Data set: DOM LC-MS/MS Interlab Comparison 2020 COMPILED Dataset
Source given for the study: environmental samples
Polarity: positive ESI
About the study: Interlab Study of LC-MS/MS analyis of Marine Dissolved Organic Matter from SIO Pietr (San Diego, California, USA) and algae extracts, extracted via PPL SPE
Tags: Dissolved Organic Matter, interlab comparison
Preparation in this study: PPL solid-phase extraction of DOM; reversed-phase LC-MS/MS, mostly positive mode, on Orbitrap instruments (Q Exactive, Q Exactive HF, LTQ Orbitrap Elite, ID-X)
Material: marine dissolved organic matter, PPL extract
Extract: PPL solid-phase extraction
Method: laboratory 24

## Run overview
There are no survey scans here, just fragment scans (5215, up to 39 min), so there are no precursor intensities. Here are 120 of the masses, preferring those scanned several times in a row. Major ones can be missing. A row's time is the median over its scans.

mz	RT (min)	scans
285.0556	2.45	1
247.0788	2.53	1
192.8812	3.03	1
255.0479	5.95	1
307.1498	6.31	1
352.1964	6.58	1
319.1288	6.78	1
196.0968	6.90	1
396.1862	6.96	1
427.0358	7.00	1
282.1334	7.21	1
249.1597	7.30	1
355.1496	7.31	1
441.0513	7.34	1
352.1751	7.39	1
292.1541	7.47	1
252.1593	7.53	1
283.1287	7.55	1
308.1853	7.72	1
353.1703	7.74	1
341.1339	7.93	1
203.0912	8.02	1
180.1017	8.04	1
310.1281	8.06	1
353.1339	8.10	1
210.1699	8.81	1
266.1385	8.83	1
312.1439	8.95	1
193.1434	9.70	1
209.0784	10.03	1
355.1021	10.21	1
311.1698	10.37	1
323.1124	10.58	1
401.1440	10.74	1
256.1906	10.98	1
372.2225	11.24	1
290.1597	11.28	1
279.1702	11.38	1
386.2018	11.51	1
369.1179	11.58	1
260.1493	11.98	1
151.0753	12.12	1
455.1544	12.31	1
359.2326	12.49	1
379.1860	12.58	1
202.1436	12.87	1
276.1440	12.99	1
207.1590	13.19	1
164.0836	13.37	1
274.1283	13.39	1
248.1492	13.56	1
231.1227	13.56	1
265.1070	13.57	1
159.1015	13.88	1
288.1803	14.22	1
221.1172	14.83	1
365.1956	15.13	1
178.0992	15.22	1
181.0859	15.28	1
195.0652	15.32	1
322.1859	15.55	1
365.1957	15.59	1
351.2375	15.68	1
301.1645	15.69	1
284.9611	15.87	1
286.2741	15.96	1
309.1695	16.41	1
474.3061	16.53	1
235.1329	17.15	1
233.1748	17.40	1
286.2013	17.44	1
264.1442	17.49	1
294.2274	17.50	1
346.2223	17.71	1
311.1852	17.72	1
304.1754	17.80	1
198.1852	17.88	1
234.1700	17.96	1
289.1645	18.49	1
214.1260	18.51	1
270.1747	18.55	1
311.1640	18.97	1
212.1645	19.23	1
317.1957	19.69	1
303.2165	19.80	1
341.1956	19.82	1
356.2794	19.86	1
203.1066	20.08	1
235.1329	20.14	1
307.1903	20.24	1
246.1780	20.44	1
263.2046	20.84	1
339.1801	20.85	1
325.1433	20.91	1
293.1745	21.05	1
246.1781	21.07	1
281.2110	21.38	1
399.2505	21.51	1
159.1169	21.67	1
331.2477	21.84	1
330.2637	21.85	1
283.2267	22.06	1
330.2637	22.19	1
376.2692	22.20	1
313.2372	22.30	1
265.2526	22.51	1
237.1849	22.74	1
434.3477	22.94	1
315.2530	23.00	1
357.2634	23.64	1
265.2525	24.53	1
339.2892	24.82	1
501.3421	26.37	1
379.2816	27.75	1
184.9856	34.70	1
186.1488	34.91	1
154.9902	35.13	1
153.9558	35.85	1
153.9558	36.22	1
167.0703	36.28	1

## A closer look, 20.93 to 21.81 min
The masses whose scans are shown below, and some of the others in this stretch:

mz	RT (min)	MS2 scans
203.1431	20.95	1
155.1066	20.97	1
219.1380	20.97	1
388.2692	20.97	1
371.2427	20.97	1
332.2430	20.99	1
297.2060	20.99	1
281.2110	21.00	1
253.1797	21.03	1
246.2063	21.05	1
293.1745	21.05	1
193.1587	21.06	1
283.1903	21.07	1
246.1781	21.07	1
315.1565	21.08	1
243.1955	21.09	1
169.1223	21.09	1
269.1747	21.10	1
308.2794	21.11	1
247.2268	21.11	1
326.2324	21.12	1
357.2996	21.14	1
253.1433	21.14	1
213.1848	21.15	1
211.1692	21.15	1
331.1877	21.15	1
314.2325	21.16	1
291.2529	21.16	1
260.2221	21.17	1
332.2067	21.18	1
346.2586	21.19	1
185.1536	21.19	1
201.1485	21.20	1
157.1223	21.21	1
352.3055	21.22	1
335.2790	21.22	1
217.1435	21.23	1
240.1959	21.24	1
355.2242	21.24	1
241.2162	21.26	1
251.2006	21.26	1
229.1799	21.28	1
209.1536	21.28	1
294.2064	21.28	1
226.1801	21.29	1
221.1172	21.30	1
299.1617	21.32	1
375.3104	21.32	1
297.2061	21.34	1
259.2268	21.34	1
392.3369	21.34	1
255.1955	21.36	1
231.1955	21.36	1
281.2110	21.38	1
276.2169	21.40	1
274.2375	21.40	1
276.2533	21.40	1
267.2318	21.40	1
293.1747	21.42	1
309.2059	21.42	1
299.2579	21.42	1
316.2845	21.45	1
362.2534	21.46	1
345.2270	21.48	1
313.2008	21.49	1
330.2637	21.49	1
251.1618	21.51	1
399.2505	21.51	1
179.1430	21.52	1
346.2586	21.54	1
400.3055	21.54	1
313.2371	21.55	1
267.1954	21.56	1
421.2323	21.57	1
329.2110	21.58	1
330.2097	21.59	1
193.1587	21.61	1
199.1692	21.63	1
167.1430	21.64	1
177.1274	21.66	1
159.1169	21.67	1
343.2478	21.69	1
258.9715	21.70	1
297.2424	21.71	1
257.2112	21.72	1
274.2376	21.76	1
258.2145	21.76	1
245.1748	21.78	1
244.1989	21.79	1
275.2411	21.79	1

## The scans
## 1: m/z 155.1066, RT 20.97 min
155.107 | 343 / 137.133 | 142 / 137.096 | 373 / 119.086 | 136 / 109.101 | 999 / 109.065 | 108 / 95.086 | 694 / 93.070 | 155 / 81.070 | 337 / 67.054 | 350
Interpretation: Ion C9H15O2+, likely [M+H]+ of C9H14O2; structure open. Confidence 0.82.
Chance of each structure for C9H14O2 [M+H]+:
  5-pent-1-enyloxolan-2-one, CCCC=CC1CCC(=O)O1 (0.18)
  other (0.82)
Assigned peaks:
  67.054 C5H7+ (loss of C4H8O2)
  81.070 C6H9+ (loss of C3H6O2)
  93.070 C7H9+ (loss of C2H6O2)
  95.086 C7H11+ (loss of C2H4O2)
  109.065 C7H9O+ (loss of C2H6O)
  109.101 C8H13+ (loss of CH2O2)
  119.086 C9H11+ (loss of 2 H2O)
  137.096 C9H13O+ (loss of H2O)
  155.107 C9H15O2+ precursor

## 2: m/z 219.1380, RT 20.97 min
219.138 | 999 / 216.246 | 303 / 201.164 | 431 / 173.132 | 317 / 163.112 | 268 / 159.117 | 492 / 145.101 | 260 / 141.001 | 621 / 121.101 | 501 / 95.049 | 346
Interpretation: Ion formula C14H19O2+; adduct and structure open. Confidence 0.99.
Assigned peaks:
  95.049 C6H7O+
  121.101 C9H13+ (loss of C5H6O2)
  145.101 C11H13+ (loss of C3H6O2)
  159.117 C12H15+ (loss of C2H4O2)
  163.112 C11H15O+ (loss of C3H4O)
  173.132 C13H17+ (loss of CH2O2)
  219.138 C14H19O2+ precursor

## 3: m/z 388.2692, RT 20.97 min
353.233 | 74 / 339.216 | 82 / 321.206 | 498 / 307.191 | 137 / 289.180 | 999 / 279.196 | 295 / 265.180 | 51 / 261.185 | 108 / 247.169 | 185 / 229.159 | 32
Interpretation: Ion C20H38NO6+, likely [M+NH4]+ of C20H34O6; structure open. Confidence 0.98.
Assigned peaks:
  261.185 C17H25O2+
  279.196 C17H27O3+
  289.180 C18H25O3+
  307.191 C18H27O4+
  321.206 C19H29O4+
  339.216 C19H31O5+
  353.233 C20H33O5+ (loss of H2O + NH3)

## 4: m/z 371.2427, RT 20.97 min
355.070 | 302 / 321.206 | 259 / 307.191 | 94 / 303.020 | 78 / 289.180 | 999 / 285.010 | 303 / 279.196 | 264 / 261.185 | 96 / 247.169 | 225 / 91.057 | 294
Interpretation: Appears at about the same time as scan 3, and the two masses fit one molecule, C20H34O6, as [M+NH4]+ there and [M+H]+ here. So this ion is probably C20H35O6+.
Assigned peaks:
  261.185 C17H25O2+
  279.196 C17H27O3+ (loss of C3H8O3)
  289.180 C18H25O3+
  307.191 C18H27O4+
  321.206 C19H29O4+

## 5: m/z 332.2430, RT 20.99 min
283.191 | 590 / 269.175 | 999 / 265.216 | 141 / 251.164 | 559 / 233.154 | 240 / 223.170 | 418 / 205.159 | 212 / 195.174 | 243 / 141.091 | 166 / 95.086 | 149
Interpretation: Ion C17H34NO5+, likely [M+NH4]+ of C17H30O5; structure open. Confidence 0.96.
Assigned peaks:
  95.086 C7H11+
  141.091 C8H13O2+
  195.174 C13H23O+
  205.159 C14H21O+
  223.170 C14H23O2+
  233.154 C15H21O2+
  251.164 C15H23O3+
  269.175 C15H25O4+
  283.191 C16H27O4+

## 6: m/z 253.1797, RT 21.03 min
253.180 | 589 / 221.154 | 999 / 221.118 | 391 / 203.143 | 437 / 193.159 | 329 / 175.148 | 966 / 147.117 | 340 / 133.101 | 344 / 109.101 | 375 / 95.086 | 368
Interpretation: Ion formula C15H25O3+; adduct and structure open. Confidence 1.00.
Assigned peaks:
  95.086 C7H11+
  109.101 C8H13+
  133.101 C10H13+
  147.117 C11H15+
  175.148 C13H19+ (loss of C2H6O3)
  193.159 C13H21O+ (loss of C2H4O2)
  203.143 C14H19O+
  221.154 C14H21O2+ (loss of CH4O)
  253.180 C15H25O3+ precursor

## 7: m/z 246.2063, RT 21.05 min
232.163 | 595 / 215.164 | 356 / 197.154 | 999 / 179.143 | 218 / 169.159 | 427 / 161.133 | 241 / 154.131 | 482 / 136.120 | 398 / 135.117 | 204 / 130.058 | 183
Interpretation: Ion C13H28NO3+, likely [M+NH4]+ of C13H24O3; structure open. Confidence 0.96.
Assigned peaks:
  135.117 C10H15+
  161.133 C12H17+
  169.159 C11H21O+ (loss of C2H7NO2)
  179.143 C12H19O+
  197.154 C12H21O2+
  215.164 C12H23O3+ (loss of CH5N)

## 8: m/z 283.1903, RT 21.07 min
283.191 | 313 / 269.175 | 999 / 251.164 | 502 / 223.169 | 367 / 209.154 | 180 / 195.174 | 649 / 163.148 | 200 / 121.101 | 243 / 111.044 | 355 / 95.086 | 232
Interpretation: Ion C16H27O4+, likely [M+H]+ of C16H26O4; structure open. Confidence 0.87.
Assigned peaks:
  95.086 C7H11+
  111.044 C6H7O2+
  121.101 C9H13+
  163.148 C12H19+
  195.174 C13H23O+ (loss of C3H4O3)
  209.154 C13H21O2+ (loss of C3H6O2)
  223.169 C14H23O2+ (loss of C2H4O2)
  251.164 C15H23O3+ (loss of CH4O)
  269.175 C15H25O4+ (loss of CH2)
  283.191 C16H27O4+ precursor

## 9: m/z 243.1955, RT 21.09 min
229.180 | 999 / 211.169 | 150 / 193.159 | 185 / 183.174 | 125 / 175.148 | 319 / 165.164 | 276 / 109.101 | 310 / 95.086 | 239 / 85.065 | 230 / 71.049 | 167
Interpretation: Ion formula C14H27O3+; adduct and structure open. Confidence 1.00.
Assigned peaks:
  71.049 C4H7O+
  85.065 C5H9O+
  95.086 C7H11+
  109.101 C8H13+
  165.164 C12H21+ (loss of C2H6O3)
  175.148 C13H19+
  183.174 C12H23O+ (loss of C2H4O2)
  193.159 C13H21O+
  211.169 C13H23O2+ (loss of CH4O)
  229.180 C13H25O3+ (loss of CH2)

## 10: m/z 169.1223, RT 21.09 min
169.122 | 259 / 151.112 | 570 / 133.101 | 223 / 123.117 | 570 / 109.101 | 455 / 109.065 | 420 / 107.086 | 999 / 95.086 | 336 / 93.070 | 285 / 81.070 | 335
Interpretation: Ion formula C10H17O2+; adduct and structure open. Confidence 1.00.
Assigned peaks:
  81.070 C6H9+ (loss of C4H8O2)
  93.070 C7H9+ (loss of C3H8O2)
  95.086 C7H11+ (loss of C3H6O2)
  107.086 C8H11+ (loss of C2H6O2)
  109.065 C7H9O+ (loss of C3H8O)
  109.101 C8H13+ (loss of C2H4O2)
  123.117 C9H15+ (loss of CH2O2)
  133.101 C10H13+ (loss of 2 H2O)
  151.112 C10H15O+ (loss of H2O)
  169.122 C10H17O2+ precursor

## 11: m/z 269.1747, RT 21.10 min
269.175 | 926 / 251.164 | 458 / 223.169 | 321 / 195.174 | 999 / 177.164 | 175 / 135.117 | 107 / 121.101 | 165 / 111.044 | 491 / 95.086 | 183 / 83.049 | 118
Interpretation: Ion formula C15H25O4+; adduct and structure open. Confidence 0.99.
Assigned peaks:
  83.049 C5H7O+
  95.086 C7H11+
  111.044 C6H7O2+
  121.101 C9H13+
  135.117 C10H15+
  177.164 C13H21+ (loss of C2H4O4)
  195.174 C13H23O+ (loss of C2H2O3)
  223.169 C14H23O2+ (loss of CH2O2)
  251.164 C15H23O3+ (loss of H2O)
  269.175 C15H25O4+ precursor

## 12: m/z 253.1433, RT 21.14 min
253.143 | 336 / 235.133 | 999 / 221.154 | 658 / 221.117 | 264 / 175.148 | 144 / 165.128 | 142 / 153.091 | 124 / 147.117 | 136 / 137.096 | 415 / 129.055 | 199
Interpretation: Ion formula C14H21O4+; adduct and structure open. Confidence 1.00.
Assigned peaks:
  129.055 C6H9O3+
  137.096 C9H13O+
  147.117 C11H15+
  153.091 C9H13O2+
  165.128 C11H17O+ (loss of C3H4O3)
  175.148 C13H19+ (loss of CH2O4)
  221.117 C13H17O3+ (loss of CH4O)
  235.133 C14H19O3+ (loss of H2O)
  253.143 C14H21O4+ precursor

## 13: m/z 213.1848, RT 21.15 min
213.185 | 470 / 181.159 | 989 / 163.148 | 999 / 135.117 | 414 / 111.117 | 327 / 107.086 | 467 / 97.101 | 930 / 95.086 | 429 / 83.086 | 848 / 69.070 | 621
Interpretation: Ion formula C13H25O2+; adduct and structure open. Confidence 1.00.
Chance of each structure for C13H26O3 [M+H-H2O]+:
  methyl 5-hydroxydodecanoate, CCCCCCCC(O)CCCC(=O)OC (0.07)
  methyl 10-hydroxydodecanoate, CCC(O)CCCCCCCCC(=O)OC (0.05)
  methyl 4-hydroxydodecanoate, CCCCCCCCC(O)CCC(=O)OC (0.03)
  other (0.85)
Assigned peaks:
  69.070 C5H9+
  83.086 C6H11+
  95.086 C7H11+
  97.101 C7H13+
  107.086 C8H11+
  111.117 C8H15+
  135.117 C10H15+
  163.148 C12H19+
  181.159 C12H21O+ (loss of CH4O)
  213.185 C13H25O2+ precursor

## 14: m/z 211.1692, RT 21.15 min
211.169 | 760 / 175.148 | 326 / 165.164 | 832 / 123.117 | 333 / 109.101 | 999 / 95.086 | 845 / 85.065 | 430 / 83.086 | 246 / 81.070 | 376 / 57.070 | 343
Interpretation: Ion formula C13H23O2+; adduct and structure open. Confidence 1.00.
Assigned peaks:
  57.070 C4H9+
  81.070 C6H9+
  83.086 C6H11+
  85.065 C5H9O+
  95.086 C7H11+
  109.101 C8H13+
  123.117 C9H15+ (loss of C4H8O2)
  165.164 C12H21+ (loss of CH2O2)
  175.148 C13H19+ (loss of 2 H2O)
  211.169 C13H23O2+ precursor

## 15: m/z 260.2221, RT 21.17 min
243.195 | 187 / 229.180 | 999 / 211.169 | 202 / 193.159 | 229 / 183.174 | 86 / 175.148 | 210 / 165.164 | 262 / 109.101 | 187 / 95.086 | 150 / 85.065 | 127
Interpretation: Ion formula C14H30NO3+; adduct and structure open. Confidence 1.00. Likely class: Fatty Acyls.
Assigned peaks:
  85.065 C5H9O+
  95.086 C7H11+
  109.101 C8H13+
  165.164 C12H21+
  175.148 C13H19+
  183.174 C12H23O+ (loss of C2H7NO2)
  193.159 C13H21O+
  211.169 C13H23O2+
  229.180 C13H25O3+ (loss of CH5N)
  243.195 C14H27O3+ (loss of NH3)

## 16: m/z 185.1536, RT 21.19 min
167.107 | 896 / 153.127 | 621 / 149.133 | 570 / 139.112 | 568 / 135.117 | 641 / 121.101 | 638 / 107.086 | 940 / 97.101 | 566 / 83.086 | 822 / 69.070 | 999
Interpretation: Ion formula C11H21O2+; adduct and structure open. Confidence 1.00.
Assigned peaks:
  69.070 C5H9+
  83.086 C6H11+
  97.101 C7H13+ (loss of C4H8O2)
  107.086 C8H11+
  121.101 C9H13+
  135.117 C10H15+
  139.112 C9H15O+ (loss of C2H6O)
  149.133 C11H17+ (loss of 2 H2O)
  153.127 C10H17O+ (loss of CH4O)

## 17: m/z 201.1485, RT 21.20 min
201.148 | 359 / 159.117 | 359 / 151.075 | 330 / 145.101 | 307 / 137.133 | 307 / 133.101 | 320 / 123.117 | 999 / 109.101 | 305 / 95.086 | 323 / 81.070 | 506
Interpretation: Ion C11H21O3+, likely [M+H]+ of C11H20O3; structure open. Confidence 0.93.
Assigned peaks:
  81.070 C6H9+
  95.086 C7H11+
  109.101 C8H13+ (loss of C3H8O3)
  123.117 C9H15+ (loss of C2H6O3)
  133.101 C10H13+
  137.133 C10H17+ (loss of CH2O2 + H2O)
  201.148 C11H21O3+ precursor

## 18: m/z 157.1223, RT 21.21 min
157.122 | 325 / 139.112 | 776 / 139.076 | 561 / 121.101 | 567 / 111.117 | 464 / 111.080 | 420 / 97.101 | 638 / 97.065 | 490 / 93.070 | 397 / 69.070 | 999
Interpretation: Ion formula C9H17O2+; adduct and structure open. Confidence 1.00. Likely class: Lactones.
Assigned peaks:
  69.070 C5H9+ (loss of C4H8O2)
  93.070 C7H9+
  97.065 C6H9O+ (loss of C3H8O)
  97.101 C7H13+ (loss of C2H4O2)
  111.080 C7H11O+ (loss of C2H6O)
  111.117 C8H15+ (loss of CH2O2)
  121.101 C9H13+ (loss of 2 H2O)
  139.112 C9H15O+ (loss of H2O)
  157.122 C9H17O2+ precursor

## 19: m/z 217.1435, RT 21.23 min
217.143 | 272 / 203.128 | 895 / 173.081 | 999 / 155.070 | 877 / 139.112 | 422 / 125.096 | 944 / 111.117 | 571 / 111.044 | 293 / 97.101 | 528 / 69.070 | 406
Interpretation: Ion C11H21O4+, likely [M+H]+ of C11H20O4; structure open. Confidence 0.95.
Assigned peaks:
  69.070 C5H9+
  97.101 C7H13+
  111.044 C6H7O2+
  111.117 C8H15+
  125.096 C8H13O+ (loss of C3H8O3)
  139.112 C9H15O+ (loss of C2H6O3)
  155.070 C8H11O3+
  173.081 C8H13O4+ (loss of C3H8)
  203.128 C10H19O4+ (loss of CH2)
  217.143 C11H21O4+ precursor

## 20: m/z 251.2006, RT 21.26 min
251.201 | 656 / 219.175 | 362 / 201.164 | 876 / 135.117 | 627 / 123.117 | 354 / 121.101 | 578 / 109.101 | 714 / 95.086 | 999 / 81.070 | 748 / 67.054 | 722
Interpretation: Tentatively the lipid FA 15:3 methyl ester (C16H26O2, [M+H]+). Confidence 0.58.
Assigned peaks:
  67.054 C5H7+
  81.070 C6H9+
  95.086 C7H11+
  109.101 C8H13+
  121.101 C9H13+
  123.117 C9H15+
  135.117 C10H15+
  201.164 C15H21+
  219.175 C15H23O+ (loss of CH4O)
  251.201 C16H27O2+ precursor

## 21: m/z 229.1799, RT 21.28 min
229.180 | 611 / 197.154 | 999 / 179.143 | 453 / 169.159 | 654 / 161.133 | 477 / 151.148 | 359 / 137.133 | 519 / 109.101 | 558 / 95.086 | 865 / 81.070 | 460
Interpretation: Ion C13H25O3+, likely [M+H]+ of C13H24O3; structure open. Confidence 0.98.
Assigned peaks:
  81.070 C6H9+
  95.086 C7H11+
  109.101 C8H13+
  137.133 C10H17+ (loss of C3H8O3)
  151.148 C11H19+ (loss of C2H6O3)
  161.133 C12H17+
  169.159 C11H21O+ (loss of C2H4O2)
  179.143 C12H19O+
  197.154 C12H21O2+ (loss of CH4O)
  229.180 C13H25O3+ precursor

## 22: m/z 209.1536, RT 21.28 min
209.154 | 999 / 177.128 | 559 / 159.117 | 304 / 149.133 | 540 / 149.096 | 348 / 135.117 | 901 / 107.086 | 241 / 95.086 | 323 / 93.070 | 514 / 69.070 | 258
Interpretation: Ion formula C13H21O2+; adduct and structure open. Possibly formed in the source. Confidence 1.00.
Assigned peaks:
  69.070 C5H9+
  93.070 C7H9+
  95.086 C7H11+
  107.086 C8H11+
  135.117 C10H15+ (loss of C3H6O2)
  149.096 C10H13O+ (loss of C3H8O)
  149.133 C11H17+ (loss of C2H4O2)
  159.117 C12H15+
  177.128 C12H17O+ (loss of CH4O)
  209.154 C13H21O2+ precursor

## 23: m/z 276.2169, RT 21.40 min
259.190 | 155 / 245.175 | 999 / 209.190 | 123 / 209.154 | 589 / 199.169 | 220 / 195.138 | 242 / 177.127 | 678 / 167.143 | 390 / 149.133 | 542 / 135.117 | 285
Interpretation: Ion C14H30NO4+, likely [M+NH4]+ of C14H26O4; structure open. Confidence 0.99. Likely class: Fatty Acyls.
Assigned peaks:
  135.117 C10H15+
  149.133 C11H17+
  167.143 C11H19O+
  177.127 C12H17O+
  195.138 C12H19O2+
  199.169 C12H23O2+ (loss of C2H7NO2)
  209.154 C13H21O2+
  245.175 C13H25O4+ (loss of CH5N)
  259.190 C14H27O4+ (loss of NH3)

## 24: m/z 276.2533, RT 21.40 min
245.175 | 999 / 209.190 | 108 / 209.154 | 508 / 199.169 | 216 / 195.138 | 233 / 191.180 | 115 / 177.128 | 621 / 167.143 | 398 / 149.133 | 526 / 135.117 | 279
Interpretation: Tentative composition C15H34NO3+. Another ion of the same compound would help confirm this. Some main peaks are unassigned, so the spectrum may be mixed.

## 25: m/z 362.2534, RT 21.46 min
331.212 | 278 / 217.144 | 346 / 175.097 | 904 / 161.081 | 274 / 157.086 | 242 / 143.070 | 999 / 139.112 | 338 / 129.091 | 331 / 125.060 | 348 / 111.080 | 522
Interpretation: Ion C18H36NO6+, likely [M+NH4]+ of C18H32O6; structure open. Confidence 0.84.
Assigned peaks:
  111.080 C7H11O+
  125.060 C7H9O2+
  129.091 C7H13O2+
  139.112 C9H15O+
  143.070 C7H11O3+
  157.086 C8H13O3+
  161.081 C7H13O4+
  175.097 C8H15O4+
  217.144 C11H21O4+
  331.212 C17H31O6+ (loss of CH5N)

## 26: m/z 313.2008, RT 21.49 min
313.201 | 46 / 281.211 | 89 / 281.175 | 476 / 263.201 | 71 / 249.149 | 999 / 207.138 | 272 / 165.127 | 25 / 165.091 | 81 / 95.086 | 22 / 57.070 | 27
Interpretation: Tentative composition C17H29O5+. Confidence 0.87.
Assigned peaks:
  165.091 C10H13O2+
  207.138 C13H19O2+
  249.149 C15H21O3+
  281.175 C16H25O4+ (loss of CH4O)
  313.201 C17H29O5+ precursor

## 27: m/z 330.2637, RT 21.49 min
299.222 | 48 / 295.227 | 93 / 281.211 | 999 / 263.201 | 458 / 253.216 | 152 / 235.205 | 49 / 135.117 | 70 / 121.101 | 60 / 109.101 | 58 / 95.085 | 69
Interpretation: Ion C18H36NO4+, likely [M+NH4]+ of C18H32O4; structure open. Confidence 0.94.
Assigned peaks:
  95.085 C7H11+
  109.101 C8H13+
  121.101 C9H13+
  135.117 C10H15+
  235.205 C16H27O+
  253.216 C16H29O2+ (loss of C2H7NO2)
  263.201 C17H27O2+
  281.211 C17H29O3+
  295.227 C18H31O3+ (loss of H2O + NH3)
  299.222 C17H31O4+ (loss of CH5N)

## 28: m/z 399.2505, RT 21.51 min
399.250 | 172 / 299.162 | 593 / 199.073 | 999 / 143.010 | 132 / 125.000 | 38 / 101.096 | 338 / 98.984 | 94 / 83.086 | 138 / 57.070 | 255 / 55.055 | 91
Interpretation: C18H39O7P, seen as [M+H]+; assigned to Tri(butoxyethyl)phosphate, CCCCOCCOP(=O)(OCCOCCCC)OCCOCCCC. Confidence 0.97. Likely class: Organic phosphoric acids and derivatives.
Chance of each structure for C18H39O7P [M+H]+:
  Tri(butoxyethyl)phosphate, CCCCOCCOP(=O)(OCCOCCCC)OCCOCCCC (0.97)
  other (0.03)
Assigned peaks:
  55.055 C4H7+
  57.070 C4H9+
  83.086 C6H11+
  98.984 H4O4P+
  101.096 C6H13O+
  143.010 C2H8O5P+
  199.073 C6H16O5P+
  299.162 C12H28O6P+
  399.250 C18H40O7P+ precursor

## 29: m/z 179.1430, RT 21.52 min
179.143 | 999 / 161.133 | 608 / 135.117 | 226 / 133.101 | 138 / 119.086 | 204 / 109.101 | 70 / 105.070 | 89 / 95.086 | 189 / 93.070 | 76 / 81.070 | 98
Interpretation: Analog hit: 10-Hydroxydecanoic acid | O=C(O)CCCCCCCCCO | [M+H-2H2O]+ | delta +26.0157 | +C2H2. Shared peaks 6, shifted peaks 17. That gives C12H19O+. Probably C2H2 more (two carbons and a double bond); the site is not known. Treat the relationship as a lead only.
Assigned peaks:
  81.070 C6H9+ (loss of C6H10O)
  93.070 C7H9+ (loss of C5H10O)
  95.086 C7H11+ (loss of C5H8O)
  105.070 C8H9+ (loss of C4H10O)
  109.101 C8H13+ (loss of C4H6O)
  119.086 C9H11+ (loss of C3H8O)
  133.101 C10H13+ (loss of C2H6O)
  135.117 C10H15+ (loss of C2H4O)
  161.133 C12H17+ (loss of H2O)
  179.143 C12H19O+ precursor

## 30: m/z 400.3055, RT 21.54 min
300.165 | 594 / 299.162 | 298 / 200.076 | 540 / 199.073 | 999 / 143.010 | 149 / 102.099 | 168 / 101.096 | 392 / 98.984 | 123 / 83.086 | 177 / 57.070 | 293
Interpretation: Ion C22H42NO5+, likely [M+NH4]+ of C22H38O5; structure open. Some main peaks are unassigned, so the spectrum may be mixed.

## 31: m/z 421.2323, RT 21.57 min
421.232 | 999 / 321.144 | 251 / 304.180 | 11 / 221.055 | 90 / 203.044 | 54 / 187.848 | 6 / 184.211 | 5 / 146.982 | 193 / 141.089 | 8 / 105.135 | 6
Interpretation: Appears at about the same time as scan 28, and the two masses fit one molecule, C18H39O7P, as [M+H]+ there and [M+Na]+ here. So this ion is probably C18H39NaO7P+.
Chance of each structure for C18H39O7P [M+Na]+:
  Tri(butoxyethyl)phosphate, CCCCOCCOP(=O)(OCCOCCCC)OCCOCCCC (0.17)
  other (0.83)
Assigned peaks:
  146.982 C2H5NaO4P+
  203.044 C6H13NaO4P+
  221.055 C6H15NaO5P+
  321.144 C12H27NaO6P+
  421.232 C18H39NaO7P+ precursor

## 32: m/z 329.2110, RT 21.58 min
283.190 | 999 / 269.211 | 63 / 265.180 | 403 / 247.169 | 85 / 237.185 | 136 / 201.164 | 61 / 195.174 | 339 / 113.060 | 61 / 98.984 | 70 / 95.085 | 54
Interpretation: Tentative composition C21H29O3+. Some main peaks are unassigned, so the spectrum may be mixed.

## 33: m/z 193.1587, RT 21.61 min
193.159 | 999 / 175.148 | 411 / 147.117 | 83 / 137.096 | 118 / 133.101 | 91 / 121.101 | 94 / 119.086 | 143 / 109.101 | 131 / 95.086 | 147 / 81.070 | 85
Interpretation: Ion formula C13H21O+; adduct and structure open. Confidence 1.00.
Assigned peaks:
  81.070 C6H9+
  95.086 C7H11+ (loss of C6H10O)
  109.101 C8H13+ (loss of C5H8O)
  119.086 C9H11+ (loss of C4H10O)
  121.101 C9H13+ (loss of C4H8O)
  133.101 C10H13+ (loss of C3H8O)
  137.096 C9H13O+ (loss of C4H8)
  147.117 C11H15+ (loss of C2H6O)
  175.148 C13H19+ (loss of H2O)
  193.159 C13H21O+ precursor

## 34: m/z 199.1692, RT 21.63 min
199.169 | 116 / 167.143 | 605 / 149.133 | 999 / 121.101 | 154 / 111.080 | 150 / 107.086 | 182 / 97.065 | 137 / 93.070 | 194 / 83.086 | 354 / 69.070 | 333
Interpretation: Level 3: related to the [M+H]+ ion of Dodecanedioic acid, O=C(O)CCCCCCCCCCC(=O)O, with -O2 (-31.9898 Da). 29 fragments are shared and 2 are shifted. Likely C12H22O2, observed as [M+H]+. Reads as two oxygens fewer. The link is tentative.
Assigned peaks:
  69.070 C5H9+
  83.086 C6H11+
  93.070 C7H9+
  97.065 C6H9O+
  107.086 C8H11+
  111.080 C7H11O+ (loss of C5H12O)
  121.101 C9H13+
  149.133 C11H17+
  167.143 C11H19O+ (loss of CH4O)
  199.169 C12H23O2+ precursor

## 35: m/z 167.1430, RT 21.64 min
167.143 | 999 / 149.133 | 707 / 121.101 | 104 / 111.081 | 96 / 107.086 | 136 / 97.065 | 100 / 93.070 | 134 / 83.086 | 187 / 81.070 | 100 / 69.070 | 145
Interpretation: Level 3: related to the [M+H-2H2O]+ ion of 12-Hydroxy lauric acid, O=C(O)CCCCCCCCCCCO, with -CH2 (-14.0157 Da). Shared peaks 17, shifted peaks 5. That gives C11H19O+.
Assigned peaks:
  69.070 C5H9+ (loss of C6H10O)
  81.070 C6H9+ (loss of C5H10O)
  83.086 C6H11+ (loss of C5H8O)
  93.070 C7H9+ (loss of C4H10O)
  97.065 C6H9O+ (loss of C5H10)
  107.086 C8H11+ (loss of C3H8O)
  111.081 C7H11O+ (loss of C4H8)
  121.101 C9H13+ (loss of C2H6O)
  149.133 C11H17+ (loss of H2O)
  167.143 C11H19O+ precursor

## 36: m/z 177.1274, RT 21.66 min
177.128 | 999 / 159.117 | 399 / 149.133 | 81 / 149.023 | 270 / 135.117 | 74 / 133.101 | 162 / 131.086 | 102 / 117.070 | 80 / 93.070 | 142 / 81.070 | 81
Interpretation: Ion formula C12H17O+; adduct and structure open. Confidence 1.00.
Assigned peaks:
  81.070 C6H9+ (loss of C6H8O)
  93.070 C7H9+ (loss of C5H8O)
  117.070 C9H9+ (loss of C3H8O)
  131.086 C10H11+ (loss of C2H6O)
  133.101 C10H13+ (loss of C2H4O)
  135.117 C10H15+ (loss of C2H2O)
  149.133 C11H17+ (loss of CO)
  159.117 C12H15+ (loss of H2O)
  177.128 C12H17O+ precursor

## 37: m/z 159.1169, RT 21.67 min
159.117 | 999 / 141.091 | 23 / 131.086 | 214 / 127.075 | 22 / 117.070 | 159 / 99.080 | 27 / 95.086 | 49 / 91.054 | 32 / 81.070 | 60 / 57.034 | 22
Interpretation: Ion formula C12H15+; adduct and structure open. Confidence 0.97.
Assigned peaks:
  81.070 C6H9+ (loss of C6H6)
  91.054 C7H7+ (loss of C5H8)
  95.086 C7H11+ (loss of C5H4)
  117.070 C9H9+ (loss of C3H6)
  131.086 C10H11+ (loss of C2H4)
  159.117 C12H15+ precursor

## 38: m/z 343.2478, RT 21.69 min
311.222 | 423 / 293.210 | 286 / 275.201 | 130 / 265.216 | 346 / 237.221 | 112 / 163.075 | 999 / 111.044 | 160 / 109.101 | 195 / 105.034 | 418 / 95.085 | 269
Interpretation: Ion C19H35O5+, likely [M+H]+ of C19H34O5; structure open. Confidence 0.82.
Assigned peaks:
  95.085 C7H11+
  105.034 C7H5O+
  109.101 C8H13+
  111.044 C6H7O2+
  163.075 C10H11O2+
  237.221 C16H29O+
  265.216 C17H29O2+ (loss of C2H6O3)
  275.201 C18H27O2+
  311.222 C18H31O4+ (loss of CH4O)

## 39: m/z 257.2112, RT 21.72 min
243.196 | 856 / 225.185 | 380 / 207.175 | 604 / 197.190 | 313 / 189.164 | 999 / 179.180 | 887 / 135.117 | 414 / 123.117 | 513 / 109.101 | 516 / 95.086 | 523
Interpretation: Ion C15H29O3+, likely [M+H]+ of C15H28O3; structure open. Confidence 0.98.
Assigned peaks:
  95.086 C7H11+
  109.101 C8H13+
  123.117 C9H15+
  135.117 C10H15+
  179.180 C13H23+ (loss of C2H6O3)
  189.164 C14H21+
  197.190 C13H25O+ (loss of C2H4O2)
  207.175 C14H23O+
  225.185 C14H25O2+ (loss of CH4O)
  243.196 C14H27O3+ (loss of CH2)

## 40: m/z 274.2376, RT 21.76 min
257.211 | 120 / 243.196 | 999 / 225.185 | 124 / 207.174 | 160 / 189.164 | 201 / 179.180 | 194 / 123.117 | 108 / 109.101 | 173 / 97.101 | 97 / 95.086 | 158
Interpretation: Ion formula C15H32NO3+; adduct and structure open. Confidence 1.00. Likely class: Fatty Acyls.
Assigned peaks:
  95.086 C7H11+
  97.101 C7H13+
  109.101 C8H13+
  123.117 C9H15+
  179.180 C13H23+
  189.164 C14H21+
  207.174 C14H23O+
  225.185 C14H25O2+
  243.196 C14H27O3+ (loss of CH5N)
  257.211 C15H29O3+ (loss of NH3)

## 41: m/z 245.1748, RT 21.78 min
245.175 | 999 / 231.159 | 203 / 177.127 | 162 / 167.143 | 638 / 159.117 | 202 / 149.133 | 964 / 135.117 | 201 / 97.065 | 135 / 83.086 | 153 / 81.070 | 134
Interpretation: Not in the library, but it fragments like Dodecanedioic acid (O=C(O)CCCCCCCCCCC(=O)O) offset by +14.0157 = +CH2. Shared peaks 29, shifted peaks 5. Formula C13H24O4, [M+H]+. Probably one more CH2 (methylated form or homolog); the site is not known. Treat the relationship as a lead only.
Assigned peaks:
  81.070 C6H9+
  83.086 C6H11+
  97.065 C6H9O+
  135.117 C10H15+
  149.133 C11H17+
  159.117 C12H15+
  167.143 C11H19O+ (loss of C2H6O3)
  177.127 C12H17O+
  231.159 C12H23O4+ (loss of CH2)
  245.175 C13H25O4+ precursor

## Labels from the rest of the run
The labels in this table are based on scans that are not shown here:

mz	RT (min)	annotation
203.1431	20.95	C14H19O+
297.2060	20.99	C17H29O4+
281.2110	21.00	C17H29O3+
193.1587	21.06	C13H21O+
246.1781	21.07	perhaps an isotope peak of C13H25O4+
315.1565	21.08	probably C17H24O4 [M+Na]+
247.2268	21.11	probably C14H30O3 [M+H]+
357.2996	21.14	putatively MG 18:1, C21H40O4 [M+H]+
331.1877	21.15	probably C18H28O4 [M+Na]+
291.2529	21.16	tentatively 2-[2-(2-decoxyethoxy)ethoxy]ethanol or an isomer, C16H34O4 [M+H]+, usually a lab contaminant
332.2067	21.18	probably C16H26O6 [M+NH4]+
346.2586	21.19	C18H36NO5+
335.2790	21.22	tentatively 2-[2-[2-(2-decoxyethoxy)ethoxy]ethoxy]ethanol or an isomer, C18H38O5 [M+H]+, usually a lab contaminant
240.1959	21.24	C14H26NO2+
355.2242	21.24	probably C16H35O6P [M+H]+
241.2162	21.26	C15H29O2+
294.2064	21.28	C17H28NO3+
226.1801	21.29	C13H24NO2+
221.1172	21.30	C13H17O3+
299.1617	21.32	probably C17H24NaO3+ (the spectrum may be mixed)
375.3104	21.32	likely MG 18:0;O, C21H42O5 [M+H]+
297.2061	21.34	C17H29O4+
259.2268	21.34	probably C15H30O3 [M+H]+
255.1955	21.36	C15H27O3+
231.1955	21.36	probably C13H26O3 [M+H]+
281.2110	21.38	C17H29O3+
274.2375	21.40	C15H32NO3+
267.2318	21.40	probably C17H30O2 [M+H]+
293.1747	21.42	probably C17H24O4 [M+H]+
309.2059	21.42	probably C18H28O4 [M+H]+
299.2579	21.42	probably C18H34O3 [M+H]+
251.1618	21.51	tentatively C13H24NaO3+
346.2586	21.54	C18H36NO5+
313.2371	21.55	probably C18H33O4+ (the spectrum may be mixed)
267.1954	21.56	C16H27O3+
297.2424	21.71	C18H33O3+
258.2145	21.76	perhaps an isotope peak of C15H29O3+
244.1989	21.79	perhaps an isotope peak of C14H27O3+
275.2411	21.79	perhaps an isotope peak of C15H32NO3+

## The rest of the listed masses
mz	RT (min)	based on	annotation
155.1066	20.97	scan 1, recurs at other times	probably C9H14O2 [M+H]+ (perhaps background, or a peak's tail)
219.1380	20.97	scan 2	C14H19O2+
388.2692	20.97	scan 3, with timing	probably [M+NH4]+ of the molecule that gives 371.2427 (C20H34O6)
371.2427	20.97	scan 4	probably C20H34O6 [M+H]+
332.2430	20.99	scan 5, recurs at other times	probably C17H30O5 [M+NH4]+ (perhaps background, or a peak's tail)
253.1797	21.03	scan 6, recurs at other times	C15H25O3+ (perhaps background, or a peak's tail)
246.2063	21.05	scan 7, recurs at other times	probably C13H24O3 [M+NH4]+ (perhaps background, or a peak's tail)
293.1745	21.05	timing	probably [M+H]+ of the molecule that gives 315.1565 (C17H24O4)
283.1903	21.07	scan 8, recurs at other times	probably C16H26O4 [M+H]+ (perhaps background, or a peak's tail)
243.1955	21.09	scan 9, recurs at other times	C14H27O3+ (perhaps background, or a peak's tail)
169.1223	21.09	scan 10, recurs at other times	C10H17O2+ (perhaps background, or a peak's tail)
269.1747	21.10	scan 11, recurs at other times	C15H25O4+ (perhaps background, or a peak's tail)
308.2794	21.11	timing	probably [M+NH4]+ of the molecule that gives 291.2529 (tentatively 2-[2-(2-decoxyethoxy)ethoxy]ethanol or an isomer), usually a lab contaminant
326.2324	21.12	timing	probably [M+NH4]+ of the molecule that gives 331.1877 (C18H28O4)
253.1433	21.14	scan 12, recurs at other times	C14H21O4+ (perhaps background, or a peak's tail)
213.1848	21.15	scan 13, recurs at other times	C13H25O2+ (perhaps background, or a peak's tail)
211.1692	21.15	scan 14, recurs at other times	C13H23O2+ (perhaps background, or a peak's tail)
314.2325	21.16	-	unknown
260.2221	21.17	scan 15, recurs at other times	C14H30NO3+ (perhaps background, or a peak's tail)
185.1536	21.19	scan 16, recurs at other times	C11H21O2+ (perhaps background, or a peak's tail)
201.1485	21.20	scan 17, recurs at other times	probably C11H20O3 [M+H]+ (perhaps background, or a peak's tail)
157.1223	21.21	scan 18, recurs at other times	C9H17O2+ (perhaps background, or a peak's tail)
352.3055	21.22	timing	probably [M+NH4]+ of the molecule that gives 335.2790 (C18H38O5), usually a lab contaminant
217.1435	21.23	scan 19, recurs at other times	probably C11H20O4 [M+H]+ (perhaps background, or a peak's tail)
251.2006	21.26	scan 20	tentatively FA 15:3 methyl ester, C16H26O2 [M+H]+
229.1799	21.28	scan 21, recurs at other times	probably C13H24O3 [M+H]+ (perhaps background, or a peak's tail)
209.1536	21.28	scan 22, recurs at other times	C13H21O2+ (perhaps background, or a peak's tail)
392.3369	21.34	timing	probably [M+NH4]+ of the molecule that gives 375.3104 (likely MG 18:0;O)
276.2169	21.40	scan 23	probably C14H26O4 [M+NH4]+
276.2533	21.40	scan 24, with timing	probably [M+NH4]+ of the molecule that gives 259.2268 (C15H30O3)
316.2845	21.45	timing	probably [M+NH4]+ of the molecule that gives 299.2579 (C18H34O3)
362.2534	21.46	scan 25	probably C18H32O6 [M+NH4]+
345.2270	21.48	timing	probably [M+H]+ of the molecule that gives 362.2534 (C18H32O6)
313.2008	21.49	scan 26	tentatively C17H29O5+
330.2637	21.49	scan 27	probably C18H32O4 [M+NH4]+
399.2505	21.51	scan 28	Tri(butoxyethyl)phosphate, C18H39O7P [M+H]+, usually a lab contaminant
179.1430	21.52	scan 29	C12H19O+
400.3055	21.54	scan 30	probably C22H38O5 [M+NH4]+ (the spectrum may be mixed)
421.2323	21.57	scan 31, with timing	probably [M+Na]+ of the molecule that gives 399.2505 (Tri(butoxyethyl)phosphate), usually a lab contaminant
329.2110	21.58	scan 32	tentatively C21H29O3+ (the spectrum may be mixed)
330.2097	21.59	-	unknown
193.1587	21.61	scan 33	C13H21O+
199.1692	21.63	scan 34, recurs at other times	probably C12H22O2 [M+H]+ (perhaps background, or a peak's tail)
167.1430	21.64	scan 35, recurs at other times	C11H19O+ (perhaps background, or a peak's tail)
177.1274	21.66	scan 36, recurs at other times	C12H17O+ (perhaps background, or a peak's tail)
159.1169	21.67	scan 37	C12H15+
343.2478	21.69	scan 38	probably C19H34O5 [M+H]+
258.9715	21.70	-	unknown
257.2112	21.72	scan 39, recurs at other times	probably C15H28O3 [M+H]+ (perhaps background, or a peak's tail)
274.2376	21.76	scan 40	C15H32NO3+
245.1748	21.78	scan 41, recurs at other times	probably C13H24O4 [M+H]+ (perhaps background, or a peak's tail)

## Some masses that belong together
- At 20.97 min, 2 masses probably come from one molecule, C20H34O6: 371.2427 [M+H]+ and 388.2692 [M+NH4]+.
- At 21.08 min, 2 masses probably come from one molecule, C17H24O4: 315.1565 [M+Na]+ and 293.1745 [M+H]+.
- At 21.15 min, 2 masses probably come from one molecule, C18H28O4: 331.1877 [M+Na]+ and 326.2324 [M+NH4]+.
- At 21.16 min, 2 masses probably come from one molecule, tentatively 2-[2-(2-decoxyethoxy)ethoxy]ethanol or an isomer (C16H34O4), usually a lab contaminant: 291.2529 [M+H]+ and 308.2794 [M+NH4]+.
- At 21.22 min, 2 masses probably come from one molecule, tentatively 2-[2-[2-(2-decoxyethoxy)ethoxy]ethoxy]ethanol or an isomer (C18H38O5), usually a lab contaminant: 335.2790 [M+H]+ and 352.3055 [M+NH4]+.
- At 21.32 min, 2 masses probably come from one molecule, likely MG 18:0;O (C21H42O5): 375.3104 [M+H]+ and 392.3369 [M+NH4]+.
- At 21.34 min, 2 masses probably come from one molecule, C15H30O3: 259.2268 [M+H]+ and 276.2533 [M+NH4]+.
- At 21.42 min, 2 masses probably come from one molecule, C18H34O3: 299.2579 [M+H]+ and 316.2845 [M+NH4]+.
- At 21.46 min, 2 masses probably come from one molecule, C18H32O6: 362.2534 [M+NH4]+ and 345.2270 [M+H]+.
- At 21.51 min, 2 masses probably come from one molecule, Tri(butoxyethyl)phosphate (C18H39O7P), usually a lab contaminant: 399.2505 [M+H]+ and 421.2323 [M+Na]+.